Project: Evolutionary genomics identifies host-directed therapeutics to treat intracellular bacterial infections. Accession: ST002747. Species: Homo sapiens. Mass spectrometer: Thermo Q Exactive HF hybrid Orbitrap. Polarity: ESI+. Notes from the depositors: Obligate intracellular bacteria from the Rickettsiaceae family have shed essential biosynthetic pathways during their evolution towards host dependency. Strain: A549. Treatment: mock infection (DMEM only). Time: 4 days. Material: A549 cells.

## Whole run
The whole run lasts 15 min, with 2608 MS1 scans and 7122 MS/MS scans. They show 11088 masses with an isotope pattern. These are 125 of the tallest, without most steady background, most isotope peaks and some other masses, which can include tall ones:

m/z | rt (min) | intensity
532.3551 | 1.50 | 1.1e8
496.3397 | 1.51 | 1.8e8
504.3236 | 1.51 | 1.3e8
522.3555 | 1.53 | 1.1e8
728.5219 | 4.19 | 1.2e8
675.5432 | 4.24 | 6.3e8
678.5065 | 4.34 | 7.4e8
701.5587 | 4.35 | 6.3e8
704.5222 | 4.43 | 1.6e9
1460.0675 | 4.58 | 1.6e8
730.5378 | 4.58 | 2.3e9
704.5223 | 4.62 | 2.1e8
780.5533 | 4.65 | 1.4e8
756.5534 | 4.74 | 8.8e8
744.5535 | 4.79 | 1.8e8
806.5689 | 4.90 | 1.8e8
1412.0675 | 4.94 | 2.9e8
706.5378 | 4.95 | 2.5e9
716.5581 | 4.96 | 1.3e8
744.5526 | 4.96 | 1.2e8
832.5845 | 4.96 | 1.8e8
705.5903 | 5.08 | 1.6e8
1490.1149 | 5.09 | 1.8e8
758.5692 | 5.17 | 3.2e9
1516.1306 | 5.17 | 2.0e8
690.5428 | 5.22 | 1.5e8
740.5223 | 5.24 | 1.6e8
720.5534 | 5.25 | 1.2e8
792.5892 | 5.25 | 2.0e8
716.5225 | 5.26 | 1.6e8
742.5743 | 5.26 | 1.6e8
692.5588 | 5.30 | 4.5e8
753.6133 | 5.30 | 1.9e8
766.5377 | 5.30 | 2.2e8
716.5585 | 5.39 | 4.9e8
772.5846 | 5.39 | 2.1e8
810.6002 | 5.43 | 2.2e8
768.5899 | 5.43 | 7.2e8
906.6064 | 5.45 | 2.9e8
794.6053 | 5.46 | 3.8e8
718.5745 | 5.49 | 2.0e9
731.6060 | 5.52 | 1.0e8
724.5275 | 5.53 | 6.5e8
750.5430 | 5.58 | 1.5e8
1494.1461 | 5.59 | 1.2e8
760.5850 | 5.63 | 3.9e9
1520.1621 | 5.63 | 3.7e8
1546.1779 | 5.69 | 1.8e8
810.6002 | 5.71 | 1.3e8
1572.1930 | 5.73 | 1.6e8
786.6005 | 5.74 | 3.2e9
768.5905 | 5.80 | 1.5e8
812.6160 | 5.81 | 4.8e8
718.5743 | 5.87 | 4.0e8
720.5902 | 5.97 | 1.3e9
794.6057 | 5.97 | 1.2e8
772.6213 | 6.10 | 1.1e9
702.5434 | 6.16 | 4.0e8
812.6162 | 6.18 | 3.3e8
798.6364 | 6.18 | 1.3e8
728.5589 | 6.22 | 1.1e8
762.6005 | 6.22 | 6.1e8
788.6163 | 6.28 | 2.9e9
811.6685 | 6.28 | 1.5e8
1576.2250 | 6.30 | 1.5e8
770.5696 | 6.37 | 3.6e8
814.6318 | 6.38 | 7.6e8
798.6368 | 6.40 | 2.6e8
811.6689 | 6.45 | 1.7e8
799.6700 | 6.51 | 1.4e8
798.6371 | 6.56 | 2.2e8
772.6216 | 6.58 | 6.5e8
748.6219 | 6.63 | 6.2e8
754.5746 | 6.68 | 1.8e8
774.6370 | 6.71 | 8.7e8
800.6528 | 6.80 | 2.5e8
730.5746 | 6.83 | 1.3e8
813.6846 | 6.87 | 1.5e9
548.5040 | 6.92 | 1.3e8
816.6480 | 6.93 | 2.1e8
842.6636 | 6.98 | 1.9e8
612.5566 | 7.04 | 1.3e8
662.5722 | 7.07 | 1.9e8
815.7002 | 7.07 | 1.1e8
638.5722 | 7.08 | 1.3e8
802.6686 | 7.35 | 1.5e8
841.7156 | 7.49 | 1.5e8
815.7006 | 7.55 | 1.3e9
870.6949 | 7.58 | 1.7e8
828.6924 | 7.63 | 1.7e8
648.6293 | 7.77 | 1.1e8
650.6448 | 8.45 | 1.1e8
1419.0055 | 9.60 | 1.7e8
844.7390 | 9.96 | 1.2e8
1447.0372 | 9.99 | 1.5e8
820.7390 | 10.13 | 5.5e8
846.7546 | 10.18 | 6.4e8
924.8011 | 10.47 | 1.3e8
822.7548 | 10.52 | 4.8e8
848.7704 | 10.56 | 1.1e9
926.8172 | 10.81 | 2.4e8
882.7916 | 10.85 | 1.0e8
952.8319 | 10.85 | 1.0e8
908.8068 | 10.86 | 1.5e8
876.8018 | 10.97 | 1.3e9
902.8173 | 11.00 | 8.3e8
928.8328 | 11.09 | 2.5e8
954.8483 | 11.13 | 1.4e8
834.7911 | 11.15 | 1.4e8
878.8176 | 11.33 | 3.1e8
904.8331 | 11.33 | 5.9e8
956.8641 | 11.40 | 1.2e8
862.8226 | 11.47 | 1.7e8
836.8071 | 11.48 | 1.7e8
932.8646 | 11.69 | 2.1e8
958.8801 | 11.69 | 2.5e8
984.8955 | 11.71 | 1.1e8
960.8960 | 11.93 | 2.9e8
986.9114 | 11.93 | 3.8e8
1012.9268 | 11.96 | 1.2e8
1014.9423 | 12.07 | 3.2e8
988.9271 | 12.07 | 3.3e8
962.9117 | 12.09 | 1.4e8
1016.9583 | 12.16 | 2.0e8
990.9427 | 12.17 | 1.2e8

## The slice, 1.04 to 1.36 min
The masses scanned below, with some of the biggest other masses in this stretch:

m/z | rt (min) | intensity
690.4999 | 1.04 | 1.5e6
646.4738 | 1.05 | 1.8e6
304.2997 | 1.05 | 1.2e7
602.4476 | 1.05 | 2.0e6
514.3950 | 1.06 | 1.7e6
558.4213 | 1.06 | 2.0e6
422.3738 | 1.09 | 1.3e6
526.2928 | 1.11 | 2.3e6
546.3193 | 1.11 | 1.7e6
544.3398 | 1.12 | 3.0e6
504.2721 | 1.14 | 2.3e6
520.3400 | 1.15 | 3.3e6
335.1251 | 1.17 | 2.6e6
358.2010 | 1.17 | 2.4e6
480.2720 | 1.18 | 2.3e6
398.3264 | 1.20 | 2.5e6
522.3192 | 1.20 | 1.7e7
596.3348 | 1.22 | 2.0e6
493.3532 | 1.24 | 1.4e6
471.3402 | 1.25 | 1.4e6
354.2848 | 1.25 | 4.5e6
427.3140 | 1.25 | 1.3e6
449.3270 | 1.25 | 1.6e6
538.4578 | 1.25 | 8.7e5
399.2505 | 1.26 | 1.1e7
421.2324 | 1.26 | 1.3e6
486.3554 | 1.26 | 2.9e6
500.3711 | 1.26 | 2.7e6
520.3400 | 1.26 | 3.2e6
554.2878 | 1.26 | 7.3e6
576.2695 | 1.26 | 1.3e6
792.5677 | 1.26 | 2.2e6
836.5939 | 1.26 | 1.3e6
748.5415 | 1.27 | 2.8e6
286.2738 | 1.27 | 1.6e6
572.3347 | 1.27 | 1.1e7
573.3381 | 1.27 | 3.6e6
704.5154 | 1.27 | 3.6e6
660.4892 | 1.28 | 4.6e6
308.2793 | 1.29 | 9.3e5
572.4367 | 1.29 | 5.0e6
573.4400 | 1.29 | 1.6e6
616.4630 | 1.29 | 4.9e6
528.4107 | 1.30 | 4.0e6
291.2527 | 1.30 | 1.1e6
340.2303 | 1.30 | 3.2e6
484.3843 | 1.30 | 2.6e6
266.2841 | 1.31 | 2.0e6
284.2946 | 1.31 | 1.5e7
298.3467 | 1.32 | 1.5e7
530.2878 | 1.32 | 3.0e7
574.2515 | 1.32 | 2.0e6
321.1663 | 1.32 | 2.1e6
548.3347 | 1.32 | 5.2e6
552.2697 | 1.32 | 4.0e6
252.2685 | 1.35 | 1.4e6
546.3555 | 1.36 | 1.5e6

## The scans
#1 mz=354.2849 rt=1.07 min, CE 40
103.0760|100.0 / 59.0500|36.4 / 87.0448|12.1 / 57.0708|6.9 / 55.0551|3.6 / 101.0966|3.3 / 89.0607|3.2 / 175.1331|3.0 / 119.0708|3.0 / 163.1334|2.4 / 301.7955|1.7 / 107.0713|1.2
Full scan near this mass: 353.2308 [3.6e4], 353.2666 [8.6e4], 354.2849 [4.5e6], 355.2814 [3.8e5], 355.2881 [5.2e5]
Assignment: Likely formula C17H36O6 ([M+NH4]+, ion C17H40NO6+). Likely class: Organooxygen compounds.
Fragment ions:
  57.0708: C4H9+
  59.0500: C3H7O+
  87.0448: C4H7O2+
  103.0760: C5H11O2+
Structure candidates for C17H36O6 [M+NH4]+, most likely first:
  0.38 CCCCOCCOCCOCOCCOCCOCCCC
  0.62 something else

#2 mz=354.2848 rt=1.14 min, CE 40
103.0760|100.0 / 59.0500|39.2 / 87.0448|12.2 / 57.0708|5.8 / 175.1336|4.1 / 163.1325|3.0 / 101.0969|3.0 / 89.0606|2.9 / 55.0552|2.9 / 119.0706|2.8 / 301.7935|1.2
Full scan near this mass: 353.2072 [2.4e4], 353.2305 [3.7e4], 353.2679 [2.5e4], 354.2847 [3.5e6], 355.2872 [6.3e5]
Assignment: Likely formula C17H36O6 ([M+NH4]+, ion C17H40NO6+).
Fragment ions:
  57.0708: C4H9+
  59.0500: C3H7O+
  87.0448: C4H7O2+
  103.0760: C5H11O2+
  175.1336: C9H19O3+
Structure candidates for C17H36O6 [M+NH4]+, most likely first:
  0.38 CCCCOCCOCCOCOCCOCCOCCCC
  0.62 something else

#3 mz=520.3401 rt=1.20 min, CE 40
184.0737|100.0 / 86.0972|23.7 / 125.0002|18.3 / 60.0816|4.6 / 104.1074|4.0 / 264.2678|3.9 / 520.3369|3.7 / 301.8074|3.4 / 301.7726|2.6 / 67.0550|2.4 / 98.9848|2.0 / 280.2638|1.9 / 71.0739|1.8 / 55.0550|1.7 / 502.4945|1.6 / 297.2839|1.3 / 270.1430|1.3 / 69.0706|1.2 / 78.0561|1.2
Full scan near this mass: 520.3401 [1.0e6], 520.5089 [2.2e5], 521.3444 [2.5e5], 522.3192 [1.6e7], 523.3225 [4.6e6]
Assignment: Fragments are those of a lysophosphatidylcholine. Mass fits LPC 18:2, C26H50NO7P, as [M+H]+. Double-bond position and branching are not determined.
Fragment ions:
  60.0816: C3H10N+
  86.0972: C5H12N+
  125.0002: C2H6O4P+
  184.0737: C5H15NO4P+
  520.3369: C26H51NO7P+ precursor

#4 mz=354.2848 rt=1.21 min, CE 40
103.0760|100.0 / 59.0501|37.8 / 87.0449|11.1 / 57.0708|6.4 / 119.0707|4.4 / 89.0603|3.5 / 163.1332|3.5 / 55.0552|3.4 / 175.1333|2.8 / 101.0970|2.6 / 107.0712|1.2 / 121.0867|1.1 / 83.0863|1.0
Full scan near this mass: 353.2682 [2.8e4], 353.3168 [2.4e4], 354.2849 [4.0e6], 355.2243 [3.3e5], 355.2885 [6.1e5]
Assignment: Likely formula C17H36O6 ([M+NH4]+, ion C17H40NO6+).
Fragment ions:
  57.0708: C4H9+
  59.0501: C3H7O+
  87.0449: C4H7O2+
  103.0760: C5H11O2+
  119.0707: C5H11O3+
Structure candidates for C17H36O6 [M+NH4]+, most likely first:
  0.38 CCCCOCCOCCOCOCCOCCOCCCC
  0.62 something else

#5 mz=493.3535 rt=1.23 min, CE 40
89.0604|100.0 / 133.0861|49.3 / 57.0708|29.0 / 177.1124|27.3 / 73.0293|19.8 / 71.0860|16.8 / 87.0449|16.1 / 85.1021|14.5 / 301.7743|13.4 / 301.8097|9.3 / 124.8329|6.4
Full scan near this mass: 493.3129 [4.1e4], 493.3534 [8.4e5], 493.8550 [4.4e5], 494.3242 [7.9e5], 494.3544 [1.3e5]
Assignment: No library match. Formula: undetermined. By mass alone: 89.0604 C4H9O2+, 87.0449 C4H7O2+, 85.1021 C6H13+, 73.0293 C3H5O2+, 71.0860 C5H11+, 57.0708 C4H9+.

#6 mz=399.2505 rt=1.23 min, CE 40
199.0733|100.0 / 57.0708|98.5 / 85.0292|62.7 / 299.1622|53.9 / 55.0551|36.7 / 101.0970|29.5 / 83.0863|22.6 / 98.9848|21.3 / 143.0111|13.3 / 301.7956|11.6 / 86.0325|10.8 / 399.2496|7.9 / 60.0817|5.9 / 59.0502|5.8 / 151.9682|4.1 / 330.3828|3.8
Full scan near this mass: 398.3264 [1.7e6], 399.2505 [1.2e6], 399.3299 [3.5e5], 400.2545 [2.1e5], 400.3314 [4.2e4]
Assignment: Ion formula C18H40O7P+; adduct and structure open. Likely class: Organic phosphoric acids and derivatives.
Fragment ions:
  55.0551: C4H7+
  57.0708: C4H9+
  59.0502: C3H7O+
  83.0863: C6H11+
  85.0292: C4H5O2+
  98.9848: H4O4P+
  101.0970: C6H13O+
  143.0111: C2H8O5P+
  199.0733: C6H16O5P+
  399.2496: C18H40O7P+ precursor

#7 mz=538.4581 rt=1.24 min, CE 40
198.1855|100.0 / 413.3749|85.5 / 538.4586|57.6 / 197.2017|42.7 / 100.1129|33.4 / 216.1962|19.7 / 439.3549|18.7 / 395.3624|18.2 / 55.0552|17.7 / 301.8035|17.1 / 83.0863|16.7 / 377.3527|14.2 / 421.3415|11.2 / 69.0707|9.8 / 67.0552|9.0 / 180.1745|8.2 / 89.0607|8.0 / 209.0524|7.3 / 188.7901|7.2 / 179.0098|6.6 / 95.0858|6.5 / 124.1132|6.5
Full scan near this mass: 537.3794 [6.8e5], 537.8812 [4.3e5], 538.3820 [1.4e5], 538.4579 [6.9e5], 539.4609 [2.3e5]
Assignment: Likely formula C31H59N3O4 ([M+H]+, ion C31H60N3O4+). Likely class: Fatty Acyls.
Fragment ions:
  55.0552: C4H7+
  67.0552: C5H7+
  69.0707: C5H9+
  83.0863: C6H11+
  95.0858: C7H11+
  100.1129: C6H14N+
  124.1132: C8H14N+
  197.2017: C12H25N2+
  198.1855: C12H24NO+
  216.1962: C12H26NO2+
  413.3749: C24H49N2O3+ (loss of C7H11NO)
  439.3549: C25H47N2O4+ (loss of C6H13N)
  538.4586: C31H60N3O4+ precursor
Structure candidates for C31H59N3O4 [M+H]+, most likely first:
  0.22 O=C(O)CCCCCCCCCCCNC(=O)CCCCCCCCCCCNC(=O)NC1CCCCC1 (in silico)
  0.78 something else

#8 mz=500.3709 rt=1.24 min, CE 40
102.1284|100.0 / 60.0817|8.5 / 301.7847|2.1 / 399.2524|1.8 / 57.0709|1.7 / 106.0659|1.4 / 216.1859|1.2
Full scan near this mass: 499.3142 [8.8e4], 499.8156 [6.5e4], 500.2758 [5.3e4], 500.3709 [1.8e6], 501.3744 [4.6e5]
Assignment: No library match. Tentative formulas, best first: C24H55NO7P+ 0.21. By mass alone: 102.1284 C6H16N+, 60.0817 C3H10N+.

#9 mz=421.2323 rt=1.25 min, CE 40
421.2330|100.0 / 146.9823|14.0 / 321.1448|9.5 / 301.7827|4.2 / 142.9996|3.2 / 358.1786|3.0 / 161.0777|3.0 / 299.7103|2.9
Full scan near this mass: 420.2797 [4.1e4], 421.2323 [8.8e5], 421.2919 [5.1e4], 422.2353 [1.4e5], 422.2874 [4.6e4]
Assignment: [M+Na]+ of C18H39O7P; best candidate, uncertain: Tri(butoxyethyl)phosphate, CCCCOCCOP(=O)(OCCOCCCC)OCCOCCCC. Likely class: Organic phosphoric acids and derivatives.
Fragment ions:
  146.9823: C2H5NaO4P+
  321.1448: C12H27NaO6P+ (loss of C6H12O)
  421.2330: C18H39NaO7P+ precursor
Structure candidates for C18H39O7P [M+Na]+, most likely first:
  0.53 Tri(butoxyethyl)phosphate, CCCCOCCOP(=O)(OCCOCCCC)OCCOCCCC
  0.23 tris[2-(2-methylpropoxy)ethyl] phosphate, CC(C)COCCOP(=O)(OCCOCC(C)C)OCCOCC(C)C
  0.04 tris[2-[(2-methylpropan-2-yl)oxy]ethyl] phosphate, CC(C)(C)OCCOP(=O)(OCCOC(C)(C)C)OCCOC(C)(C)C
  0.20 something else

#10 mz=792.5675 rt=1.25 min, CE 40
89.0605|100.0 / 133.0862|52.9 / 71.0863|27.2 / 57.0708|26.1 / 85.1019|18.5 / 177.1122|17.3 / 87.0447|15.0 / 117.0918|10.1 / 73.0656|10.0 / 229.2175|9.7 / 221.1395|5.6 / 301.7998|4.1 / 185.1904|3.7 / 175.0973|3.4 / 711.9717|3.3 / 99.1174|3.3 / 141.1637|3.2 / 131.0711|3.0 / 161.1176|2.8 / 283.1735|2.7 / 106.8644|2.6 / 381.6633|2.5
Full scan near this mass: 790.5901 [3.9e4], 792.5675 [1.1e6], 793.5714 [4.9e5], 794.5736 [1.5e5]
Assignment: [M+NH4]+ of C38H78O15; probably CCCCCCCCCCOCCOCCOCCOCCOCCOCCOCCOCCOCCOCCOCCOCCOCCOCCO or a near isomer. Likely class: Organooxygen compounds.
Fragment ions:
  57.0708: C4H9+
  71.0863: C5H11+
  73.0656: C4H9O+
  85.1019: C6H13+
  87.0447: C4H7O2+
  89.0605: C4H9O2+
  117.0918: C6H13O2+
  133.0862: C6H13O3+
  221.1395: C10H21O5+
  229.2175: C14H29O2+

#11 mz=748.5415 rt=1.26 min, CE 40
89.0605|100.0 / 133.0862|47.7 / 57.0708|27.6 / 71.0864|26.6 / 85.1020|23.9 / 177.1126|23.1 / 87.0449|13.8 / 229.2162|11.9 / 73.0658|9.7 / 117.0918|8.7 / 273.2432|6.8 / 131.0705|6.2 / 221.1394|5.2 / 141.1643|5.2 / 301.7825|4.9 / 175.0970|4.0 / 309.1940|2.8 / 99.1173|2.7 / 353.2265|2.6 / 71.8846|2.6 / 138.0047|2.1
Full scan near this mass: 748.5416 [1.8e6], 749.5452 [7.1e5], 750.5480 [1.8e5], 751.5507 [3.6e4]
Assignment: Tentatively CCCCCCCCCCOCCOCCOCCOCCOCCOCCOCCOCCOCCOCCOCCOCCOCCO or a related isomer (C36H74O14, [M+NH4]+). Likely class: Organooxygen compounds.
Fragment ions:
  57.0708: C4H9+
  71.0864: C5H11+
  73.0658: C4H9O+
  85.1020: C6H13+
  87.0449: C4H7O2+
  89.0605: C4H9O2+
  117.0918: C6H13O2+
  131.0705: C6H11O3+
  133.0862: C6H13O3+
  141.1643: C10H21+
  175.0970: C8H15O4+
  177.1126: C8H17O4+
  221.1394: C10H21O5+
  273.2432: C16H33O3+

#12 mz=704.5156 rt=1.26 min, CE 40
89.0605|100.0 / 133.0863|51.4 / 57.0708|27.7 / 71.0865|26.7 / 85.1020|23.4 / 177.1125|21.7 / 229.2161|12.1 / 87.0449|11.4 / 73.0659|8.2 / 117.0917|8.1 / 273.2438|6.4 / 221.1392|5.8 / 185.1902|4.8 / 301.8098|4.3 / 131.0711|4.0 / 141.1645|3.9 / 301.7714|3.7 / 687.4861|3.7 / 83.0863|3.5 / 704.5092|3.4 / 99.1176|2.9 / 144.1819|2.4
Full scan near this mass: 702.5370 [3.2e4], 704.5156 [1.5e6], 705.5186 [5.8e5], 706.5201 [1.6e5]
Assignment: Tentatively CCCCCCCCCCOCCOCCOCCOCCOCCOCCOCCOCCOCCOCCOCCOCCO or a related isomer (C34H70O13, [M+NH4]+). Likely class: Organooxygen compounds.
Fragment ions:
  57.0708: C4H9+
  71.0865: C5H11+
  73.0659: C4H9O+
  85.1020: C6H13+
  87.0449: C4H7O2+
  89.0605: C4H9O2+
  117.0917: C6H13O2+
  131.0711: C6H11O3+
  133.0863: C6H13O3+
  177.1125: C8H17O4+
  185.1902: C12H25O+
  221.1392: C10H21O5+
  273.2438: C16H33O3+

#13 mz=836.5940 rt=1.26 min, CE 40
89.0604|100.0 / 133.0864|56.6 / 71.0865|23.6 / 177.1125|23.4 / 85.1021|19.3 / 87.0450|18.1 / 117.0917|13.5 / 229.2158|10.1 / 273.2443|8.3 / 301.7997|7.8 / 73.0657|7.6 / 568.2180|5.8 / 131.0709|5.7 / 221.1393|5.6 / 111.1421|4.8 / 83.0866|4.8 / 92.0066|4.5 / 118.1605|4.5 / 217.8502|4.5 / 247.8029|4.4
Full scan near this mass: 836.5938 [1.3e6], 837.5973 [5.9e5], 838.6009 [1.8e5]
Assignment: Tentatively CCCCCCCCCCOCCOCCOCCOCCOCCOCCOCCOCCOCCOCCOCCOCCOCCOCCOCCO or a related isomer (C40H82O16, [M+NH4]+).
Fragment ions:
  71.0865: C5H11+
  73.0657: C4H9O+
  83.0866: C6H11+
  85.1021: C6H13+
  87.0450: C4H7O2+
  89.0604: C4H9O2+
  117.0917: C6H13O2+
  131.0709: C6H11O3+
  133.0864: C6H13O3+
  177.1125: C8H17O4+
  221.1393: C10H21O5+
  273.2443: C16H33O3+
Structure candidates for C40H82O16 [M+NH4]+, most likely first:
  0.43 CCCCCCCCCCOCCOCCOCCOCCOCCOCCOCCOCCOCCOCCOCCOCCOCCOCCOCCO
  0.57 something else

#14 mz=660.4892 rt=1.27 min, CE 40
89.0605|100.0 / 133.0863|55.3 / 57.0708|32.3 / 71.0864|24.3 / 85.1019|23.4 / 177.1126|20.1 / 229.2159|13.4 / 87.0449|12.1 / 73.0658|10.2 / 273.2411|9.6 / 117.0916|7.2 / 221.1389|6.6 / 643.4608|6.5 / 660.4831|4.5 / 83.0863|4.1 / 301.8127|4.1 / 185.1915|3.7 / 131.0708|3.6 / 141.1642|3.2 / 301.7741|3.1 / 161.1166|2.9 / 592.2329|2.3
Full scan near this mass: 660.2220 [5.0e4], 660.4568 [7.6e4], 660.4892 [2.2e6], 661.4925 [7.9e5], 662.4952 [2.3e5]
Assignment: Tentatively CCCCCCCCCCOCCOCCOCCOCCOCCOCCOCCOCCOCCOCCOCCO or a related isomer (C32H66O12, [M+NH4]+).
Fragment ions:
  57.0708: C4H9+
  71.0864: C5H11+
  73.0658: C4H9O+
  83.0863: C6H11+
  85.1019: C6H13+
  87.0449: C4H7O2+
  89.0605: C4H9O2+
  117.0916: C6H13O2+
  133.0863: C6H13O3+
  177.1126: C8H17O4+
  221.1389: C10H21O5+

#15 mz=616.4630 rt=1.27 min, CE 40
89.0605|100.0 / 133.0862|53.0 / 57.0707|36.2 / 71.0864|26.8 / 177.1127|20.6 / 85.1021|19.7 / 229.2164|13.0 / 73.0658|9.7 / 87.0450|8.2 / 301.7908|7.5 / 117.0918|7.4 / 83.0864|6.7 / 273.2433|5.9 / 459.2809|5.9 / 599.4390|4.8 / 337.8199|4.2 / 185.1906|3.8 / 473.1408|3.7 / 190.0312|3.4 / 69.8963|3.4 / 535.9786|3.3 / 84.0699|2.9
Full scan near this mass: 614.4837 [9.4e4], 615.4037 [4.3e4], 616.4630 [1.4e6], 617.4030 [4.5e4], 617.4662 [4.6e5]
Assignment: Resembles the [M+NH4]+ spectrum of Polidocanol (CCCCCCCCCCCCOCCOCCOCCOCCOCCOCCOCCOCCOCCO, m/z 600.4681); the precursor differs by +O. Likely C30H62O11, observed as [M+NH4]+. Likely change: an extra oxygen (hydroxylated or oxidized form). The link is tentative.
Fragment ions:
  57.0707: C4H9+
  71.0864: C5H11+
  73.0658: C4H9O+
  83.0864: C6H11+
  85.1021: C6H13+
  87.0450: C4H7O2+
  89.0605: C4H9O2+
  117.0918: C6H13O2+
  133.0862: C6H13O3+
  177.1127: C8H17O4+
  185.1906: C12H25O+
  273.2433: C16H33O3+
  599.4390: C30H63O11+ (loss of NH3)

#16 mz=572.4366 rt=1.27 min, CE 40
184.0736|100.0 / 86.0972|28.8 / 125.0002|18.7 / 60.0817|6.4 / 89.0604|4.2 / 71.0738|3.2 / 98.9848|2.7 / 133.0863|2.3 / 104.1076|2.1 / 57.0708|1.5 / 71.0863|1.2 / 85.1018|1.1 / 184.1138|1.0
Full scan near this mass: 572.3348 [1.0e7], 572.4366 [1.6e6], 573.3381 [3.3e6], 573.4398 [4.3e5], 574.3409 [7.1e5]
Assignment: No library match. Formula: undetermined. By mass alone: 86.0972 C5H12N+, 60.0817 C3H10N+. The spectrum may be mixed.

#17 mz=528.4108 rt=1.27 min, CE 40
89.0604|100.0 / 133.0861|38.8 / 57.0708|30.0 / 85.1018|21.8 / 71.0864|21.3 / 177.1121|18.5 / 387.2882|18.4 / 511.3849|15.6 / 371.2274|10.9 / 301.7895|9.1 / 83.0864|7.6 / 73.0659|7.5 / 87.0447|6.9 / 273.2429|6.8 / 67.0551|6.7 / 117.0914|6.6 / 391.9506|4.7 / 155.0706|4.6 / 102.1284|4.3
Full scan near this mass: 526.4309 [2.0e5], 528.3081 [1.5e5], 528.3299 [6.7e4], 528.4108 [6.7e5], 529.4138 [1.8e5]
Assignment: Tentatively CCCCCCCCCCOCCOCCOCCOCCOCCOCCOCCOCCO or a related isomer (C26H54O9, [M+NH4]+).
Fragment ions:
  57.0708: C4H9+
  67.0551: C5H7+
  71.0864: C5H11+
  73.0659: C4H9O+
  83.0864: C6H11+
  85.1018: C6H13+
  87.0447: C4H7O2+
  89.0604: C4H9O2+
  117.0914: C6H13O2+
  133.0861: C6H13O3+
  155.0706: C8H11O3+

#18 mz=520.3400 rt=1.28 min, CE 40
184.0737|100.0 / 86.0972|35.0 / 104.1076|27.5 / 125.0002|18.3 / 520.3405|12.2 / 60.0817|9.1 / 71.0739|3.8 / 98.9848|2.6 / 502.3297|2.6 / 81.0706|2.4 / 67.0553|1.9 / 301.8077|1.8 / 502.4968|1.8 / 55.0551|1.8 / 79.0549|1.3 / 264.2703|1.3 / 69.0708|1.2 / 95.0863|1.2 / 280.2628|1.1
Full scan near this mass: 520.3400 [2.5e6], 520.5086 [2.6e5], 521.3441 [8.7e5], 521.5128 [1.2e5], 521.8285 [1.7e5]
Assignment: LPC 18:2, C26H50NO7P, [M+H]+; lysophosphatidylcholine by its class-specific fragments.
Fragment ions:
  60.0817: C3H10N+
  86.0972: C5H12N+
  104.1076: C5H14NO+
  125.0002: C2H6O4P+
  184.0737: C5H15NO4P+
  520.3405: C26H51NO7P+ precursor

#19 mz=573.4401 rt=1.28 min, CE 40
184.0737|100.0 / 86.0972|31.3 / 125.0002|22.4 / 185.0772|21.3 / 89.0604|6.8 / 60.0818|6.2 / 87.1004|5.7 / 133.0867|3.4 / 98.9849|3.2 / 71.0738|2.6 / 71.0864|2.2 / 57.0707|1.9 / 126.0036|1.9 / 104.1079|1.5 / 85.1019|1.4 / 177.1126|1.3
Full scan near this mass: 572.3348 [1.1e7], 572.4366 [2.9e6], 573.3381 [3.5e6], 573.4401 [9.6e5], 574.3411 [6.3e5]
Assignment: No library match. Formula: undetermined. By mass alone: 89.0604 C4H9O2+, 86.0972 C5H12N+. The spectrum may be mixed.

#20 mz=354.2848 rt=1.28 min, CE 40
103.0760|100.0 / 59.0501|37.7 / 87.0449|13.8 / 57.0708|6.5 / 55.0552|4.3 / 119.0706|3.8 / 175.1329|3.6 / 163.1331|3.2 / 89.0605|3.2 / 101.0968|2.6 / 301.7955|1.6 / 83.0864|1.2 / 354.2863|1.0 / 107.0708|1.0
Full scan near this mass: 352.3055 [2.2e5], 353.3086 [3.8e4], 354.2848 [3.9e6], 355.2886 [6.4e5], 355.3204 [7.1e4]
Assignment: Likely formula C17H36O6 ([M+NH4]+, ion C17H40NO6+).
Fragment ions:
  55.0552: C4H7+
  57.0708: C4H9+
  59.0501: C3H7O+
  87.0449: C4H7O2+
  103.0760: C5H11O2+
  354.2863: C17H40NO6+ precursor
Structure candidates for C17H36O6 [M+NH4]+, most likely first:
  0.38 CCCCOCCOCCOCOCCOCCOCCCC
  0.62 something else

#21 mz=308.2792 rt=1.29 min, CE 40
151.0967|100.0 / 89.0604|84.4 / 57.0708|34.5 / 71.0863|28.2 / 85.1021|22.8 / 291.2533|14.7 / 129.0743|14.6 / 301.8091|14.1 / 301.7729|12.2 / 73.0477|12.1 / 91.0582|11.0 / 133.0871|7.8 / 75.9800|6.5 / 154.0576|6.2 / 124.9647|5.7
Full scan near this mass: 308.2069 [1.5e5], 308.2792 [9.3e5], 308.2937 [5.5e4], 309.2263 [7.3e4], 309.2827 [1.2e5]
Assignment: Likely formula C16H34O4 ([M+NH4]+, ion C16H38NO4+).
Fragment ions:
  57.0708: C4H9+
  71.0863: C5H11+
  85.1021: C6H13+
  151.0967: C6H15O4+ (loss of C10H23N)
Structure candidates for C16H34O4 [M+NH4]+, most likely first:
  0.49 2-[2-(2-decoxyethoxy)ethoxy]ethanol, CCCCCCCCCCOCCOCCOCCO
  0.14 2-[2-[2-(8-methylnonoxy)ethoxy]ethoxy]ethanol, CC(C)CCCCCCCOCCOCCOCCO
  0.06 2-[2-[2-(3-methylnonoxy)ethoxy]ethoxy]ethanol, CCCCCCC(C)CCOCCOCCOCCO
  0.04 2-[2-[2-(7-methylnonoxy)ethoxy]ethoxy]ethanol, CCC(C)CCCCCCOCCOCCOCCO
  0.27 something else

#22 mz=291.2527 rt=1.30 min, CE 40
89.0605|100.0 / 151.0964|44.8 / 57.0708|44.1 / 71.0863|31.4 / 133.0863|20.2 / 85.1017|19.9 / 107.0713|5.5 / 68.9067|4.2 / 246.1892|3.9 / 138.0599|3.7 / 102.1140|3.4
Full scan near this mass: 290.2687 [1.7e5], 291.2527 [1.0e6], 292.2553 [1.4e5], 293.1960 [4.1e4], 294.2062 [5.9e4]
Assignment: Elutes with scan 21, and together they fit one molecule, C16H34O4, as [M+NH4]+ there and [M+H]+ here. Tentatively 2-[2-(2-decoxyethoxy)ethoxy]ethanol, CCCCCCCCCCOCCOCCOCCO or a related isomer (C16H34O4, [M+H]+). Likely class: Organooxygen compounds.
Fragment ions:
  57.0708: C4H9+
  71.0863: C5H11+
  85.1017: C6H13+
  107.0713: C4H11O3+ (loss of C12H24O)
  151.0964: C6H15O4+ (loss of C10H20)

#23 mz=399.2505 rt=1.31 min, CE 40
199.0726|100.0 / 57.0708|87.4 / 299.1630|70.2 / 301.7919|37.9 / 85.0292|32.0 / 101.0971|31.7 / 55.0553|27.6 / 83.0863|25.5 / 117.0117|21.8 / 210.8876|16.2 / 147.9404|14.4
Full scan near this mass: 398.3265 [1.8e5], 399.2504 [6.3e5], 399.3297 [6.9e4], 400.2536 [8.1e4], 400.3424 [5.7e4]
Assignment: Elutes with scan 9, and the two masses fit one molecule, C18H39O7P, as [M+Na]+ there and [M+H]+ here. Best structure, with high confidence: Tri(butoxyethyl)phosphate, CCCCOCCOP(=O)(OCCOCCCC)OCCOCCCC (C18H39O7P, [M+H]+). Likely class: Organic phosphoric acids and derivatives.
Fragment ions:
  55.0553: C4H7+
  57.0708: C4H9+ (piece *CCCC)
  83.0863: C6H11+
  85.0292: C4H5O2+
  101.0971: C6H13O+ (piece *CCOCCCC)
  299.1630: C12H28O6P+ (piece *OP(=O)(OCCOCCCC)OCCOCCCC)
Structure candidates for C18H39O7P [M+H]+, most likely first:
  0.92 Tri(butoxyethyl)phosphate, CCCCOCCOP(=O)(OCCOCCCC)OCCOCCCC
  0.08 something else

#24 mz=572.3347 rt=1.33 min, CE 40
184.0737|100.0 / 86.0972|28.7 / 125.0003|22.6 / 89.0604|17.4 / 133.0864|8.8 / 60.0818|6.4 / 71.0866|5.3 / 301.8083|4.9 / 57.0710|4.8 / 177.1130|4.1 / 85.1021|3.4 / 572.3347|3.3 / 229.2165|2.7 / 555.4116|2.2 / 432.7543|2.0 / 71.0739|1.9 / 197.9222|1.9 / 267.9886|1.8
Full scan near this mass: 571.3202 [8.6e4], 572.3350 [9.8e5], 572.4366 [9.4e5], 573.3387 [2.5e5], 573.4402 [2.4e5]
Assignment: Ion formula probably C29H51NO8P+.
Fragment ions:
  57.0710: C4H9+
  60.0818: C3H10N+
  71.0866: C5H11+
  86.0972: C5H12N+
  125.0003: C2H6O4P+
  184.0737: C5H15NO4P+
  572.3347: C29H51NO8P+ precursor

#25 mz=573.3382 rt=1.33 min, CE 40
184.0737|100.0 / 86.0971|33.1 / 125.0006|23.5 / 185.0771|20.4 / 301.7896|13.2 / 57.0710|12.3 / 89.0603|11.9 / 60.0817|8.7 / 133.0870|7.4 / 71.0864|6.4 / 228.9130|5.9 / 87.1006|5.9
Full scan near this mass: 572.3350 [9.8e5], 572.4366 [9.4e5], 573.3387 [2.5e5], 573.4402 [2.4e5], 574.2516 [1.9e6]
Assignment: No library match. Formula: undetermined. By mass alone: 133.0870 C6H13O3+, 89.0603 C4H9O2+, 86.0971 C5H12N+, 71.0864 C5H11+, 60.0817 C3H10N+.

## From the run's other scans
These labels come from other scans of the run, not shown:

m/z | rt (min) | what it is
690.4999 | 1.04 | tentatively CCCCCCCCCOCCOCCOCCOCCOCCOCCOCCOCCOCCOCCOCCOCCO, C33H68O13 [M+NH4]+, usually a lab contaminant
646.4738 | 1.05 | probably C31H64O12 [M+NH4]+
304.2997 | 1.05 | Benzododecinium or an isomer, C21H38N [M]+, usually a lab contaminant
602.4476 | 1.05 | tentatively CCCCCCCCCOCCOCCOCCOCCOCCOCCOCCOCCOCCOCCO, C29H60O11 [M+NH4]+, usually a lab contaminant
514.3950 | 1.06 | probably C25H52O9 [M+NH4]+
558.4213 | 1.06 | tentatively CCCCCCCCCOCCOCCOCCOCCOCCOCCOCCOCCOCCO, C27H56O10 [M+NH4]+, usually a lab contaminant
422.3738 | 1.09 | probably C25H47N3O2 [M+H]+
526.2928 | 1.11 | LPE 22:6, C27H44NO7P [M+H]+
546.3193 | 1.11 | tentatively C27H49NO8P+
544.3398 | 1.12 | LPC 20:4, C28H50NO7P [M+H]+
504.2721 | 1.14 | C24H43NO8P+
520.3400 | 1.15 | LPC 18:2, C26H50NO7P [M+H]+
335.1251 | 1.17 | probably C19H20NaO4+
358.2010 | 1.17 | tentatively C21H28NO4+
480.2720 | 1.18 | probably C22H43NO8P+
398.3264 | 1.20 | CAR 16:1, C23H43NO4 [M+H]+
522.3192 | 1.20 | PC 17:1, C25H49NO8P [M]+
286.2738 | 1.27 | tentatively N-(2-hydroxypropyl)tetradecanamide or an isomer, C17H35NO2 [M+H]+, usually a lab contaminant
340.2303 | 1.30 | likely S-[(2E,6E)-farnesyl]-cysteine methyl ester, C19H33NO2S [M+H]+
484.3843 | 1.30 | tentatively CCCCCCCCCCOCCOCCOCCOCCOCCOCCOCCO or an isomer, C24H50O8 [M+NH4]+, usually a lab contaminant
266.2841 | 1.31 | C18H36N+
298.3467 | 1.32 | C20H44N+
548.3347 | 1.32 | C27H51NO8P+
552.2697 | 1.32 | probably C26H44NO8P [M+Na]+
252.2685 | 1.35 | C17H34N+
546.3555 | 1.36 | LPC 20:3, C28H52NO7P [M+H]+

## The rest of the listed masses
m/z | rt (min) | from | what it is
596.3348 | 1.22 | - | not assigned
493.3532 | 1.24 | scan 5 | not assigned
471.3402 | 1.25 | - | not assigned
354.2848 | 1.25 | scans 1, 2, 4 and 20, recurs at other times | probably C17H36O6 [M+NH4]+ (perhaps background, or a peak's tail)
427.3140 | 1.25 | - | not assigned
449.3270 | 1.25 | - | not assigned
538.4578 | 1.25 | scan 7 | probably C31H59N3O4 [M+H]+
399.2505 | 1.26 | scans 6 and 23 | Tri(butoxyethyl)phosphate, C18H39O7P [M+H]+, usually a lab contaminant
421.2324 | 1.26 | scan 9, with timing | probably [M+Na]+ of the molecule that gives 399.2505 (Tri(butoxyethyl)phosphate), usually a lab contaminant
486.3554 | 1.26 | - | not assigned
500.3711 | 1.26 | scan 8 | not assigned
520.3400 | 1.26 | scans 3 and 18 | LPC 18:2, C26H50NO7P [M+H]+
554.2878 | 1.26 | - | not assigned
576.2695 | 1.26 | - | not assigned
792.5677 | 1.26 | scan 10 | likely CCCCCCCCCCOCCOCCOCCOCCOCCOCCOCCOCCOCCOCCOCCOCCOCCOCCO or an isomer, C38H78O15 [M+NH4]+, usually a lab contaminant
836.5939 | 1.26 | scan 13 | tentatively CCCCCCCCCCOCCOCCOCCOCCOCCOCCOCCOCCOCCOCCOCCOCCOCCOCCOCCO or an isomer, C40H82O16 [M+NH4]+, usually a lab contaminant
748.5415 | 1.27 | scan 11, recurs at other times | tentatively CCCCCCCCCCOCCOCCOCCOCCOCCOCCOCCOCCOCCOCCOCCOCCOCCO or an isomer, C36H74O14 [M+NH4]+, usually a lab contaminant (perhaps background, or a peak's tail)
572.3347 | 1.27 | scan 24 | tentatively C29H51NO8P+
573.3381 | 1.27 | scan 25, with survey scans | probably an isotope peak of 572.3347
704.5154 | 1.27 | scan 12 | tentatively CCCCCCCCCCOCCOCCOCCOCCOCCOCCOCCOCCOCCOCCOCCOCCO or an isomer, C34H70O13 [M+NH4]+, usually a lab contaminant
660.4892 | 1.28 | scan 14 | tentatively CCCCCCCCCCOCCOCCOCCOCCOCCOCCOCCOCCOCCOCCOCCO or an isomer, C32H66O12 [M+NH4]+, usually a lab contaminant
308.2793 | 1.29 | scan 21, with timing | probably [M+NH4]+ of the molecule that gives 291.2527 (tentatively 2-[2-(2-decoxyethoxy)ethoxy]ethanol or an isomer), usually a lab contaminant
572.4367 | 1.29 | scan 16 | not assigned
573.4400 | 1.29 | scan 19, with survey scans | probably an isotope peak of 572.4367
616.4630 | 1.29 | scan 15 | probably C30H62O11 [M+NH4]+
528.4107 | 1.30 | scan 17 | tentatively CCCCCCCCCCOCCOCCOCCOCCOCCOCCOCCOCCO or an isomer, C26H54O9 [M+NH4]+, usually a lab contaminant
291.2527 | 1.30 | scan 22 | tentatively 2-[2-(2-decoxyethoxy)ethoxy]ethanol or an isomer, C16H34O4 [M+H]+, usually a lab contaminant
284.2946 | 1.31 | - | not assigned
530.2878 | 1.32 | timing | probably [M+H]+ of the molecule that gives 552.2697 (C26H44NO8P)
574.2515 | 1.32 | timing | probably [M+2Na-H]+ of the molecule that gives 552.2697 (C26H44NO8P)
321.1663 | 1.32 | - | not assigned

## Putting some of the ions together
- At 1.26 min, 2 masses probably come from one molecule, Tri(butoxyethyl)phosphate (C18H39O7P), usually a lab contaminant: 399.2505 [M+H]+ and 421.2324 [M+Na]+.
- At 1.30 min, 2 masses probably come from one molecule, tentatively 2-[2-(2-decoxyethoxy)ethoxy]ethanol or an isomer (C16H34O4), usually a lab contaminant: 291.2527 [M+H]+ and 308.2793 [M+NH4]+.
- At 1.32 min, 3 masses probably come from one molecule, C26H44NO8P: 552.2697 [M+Na]+, 530.2878 [M+H]+ and 574.2515 [M+2Na-H]+.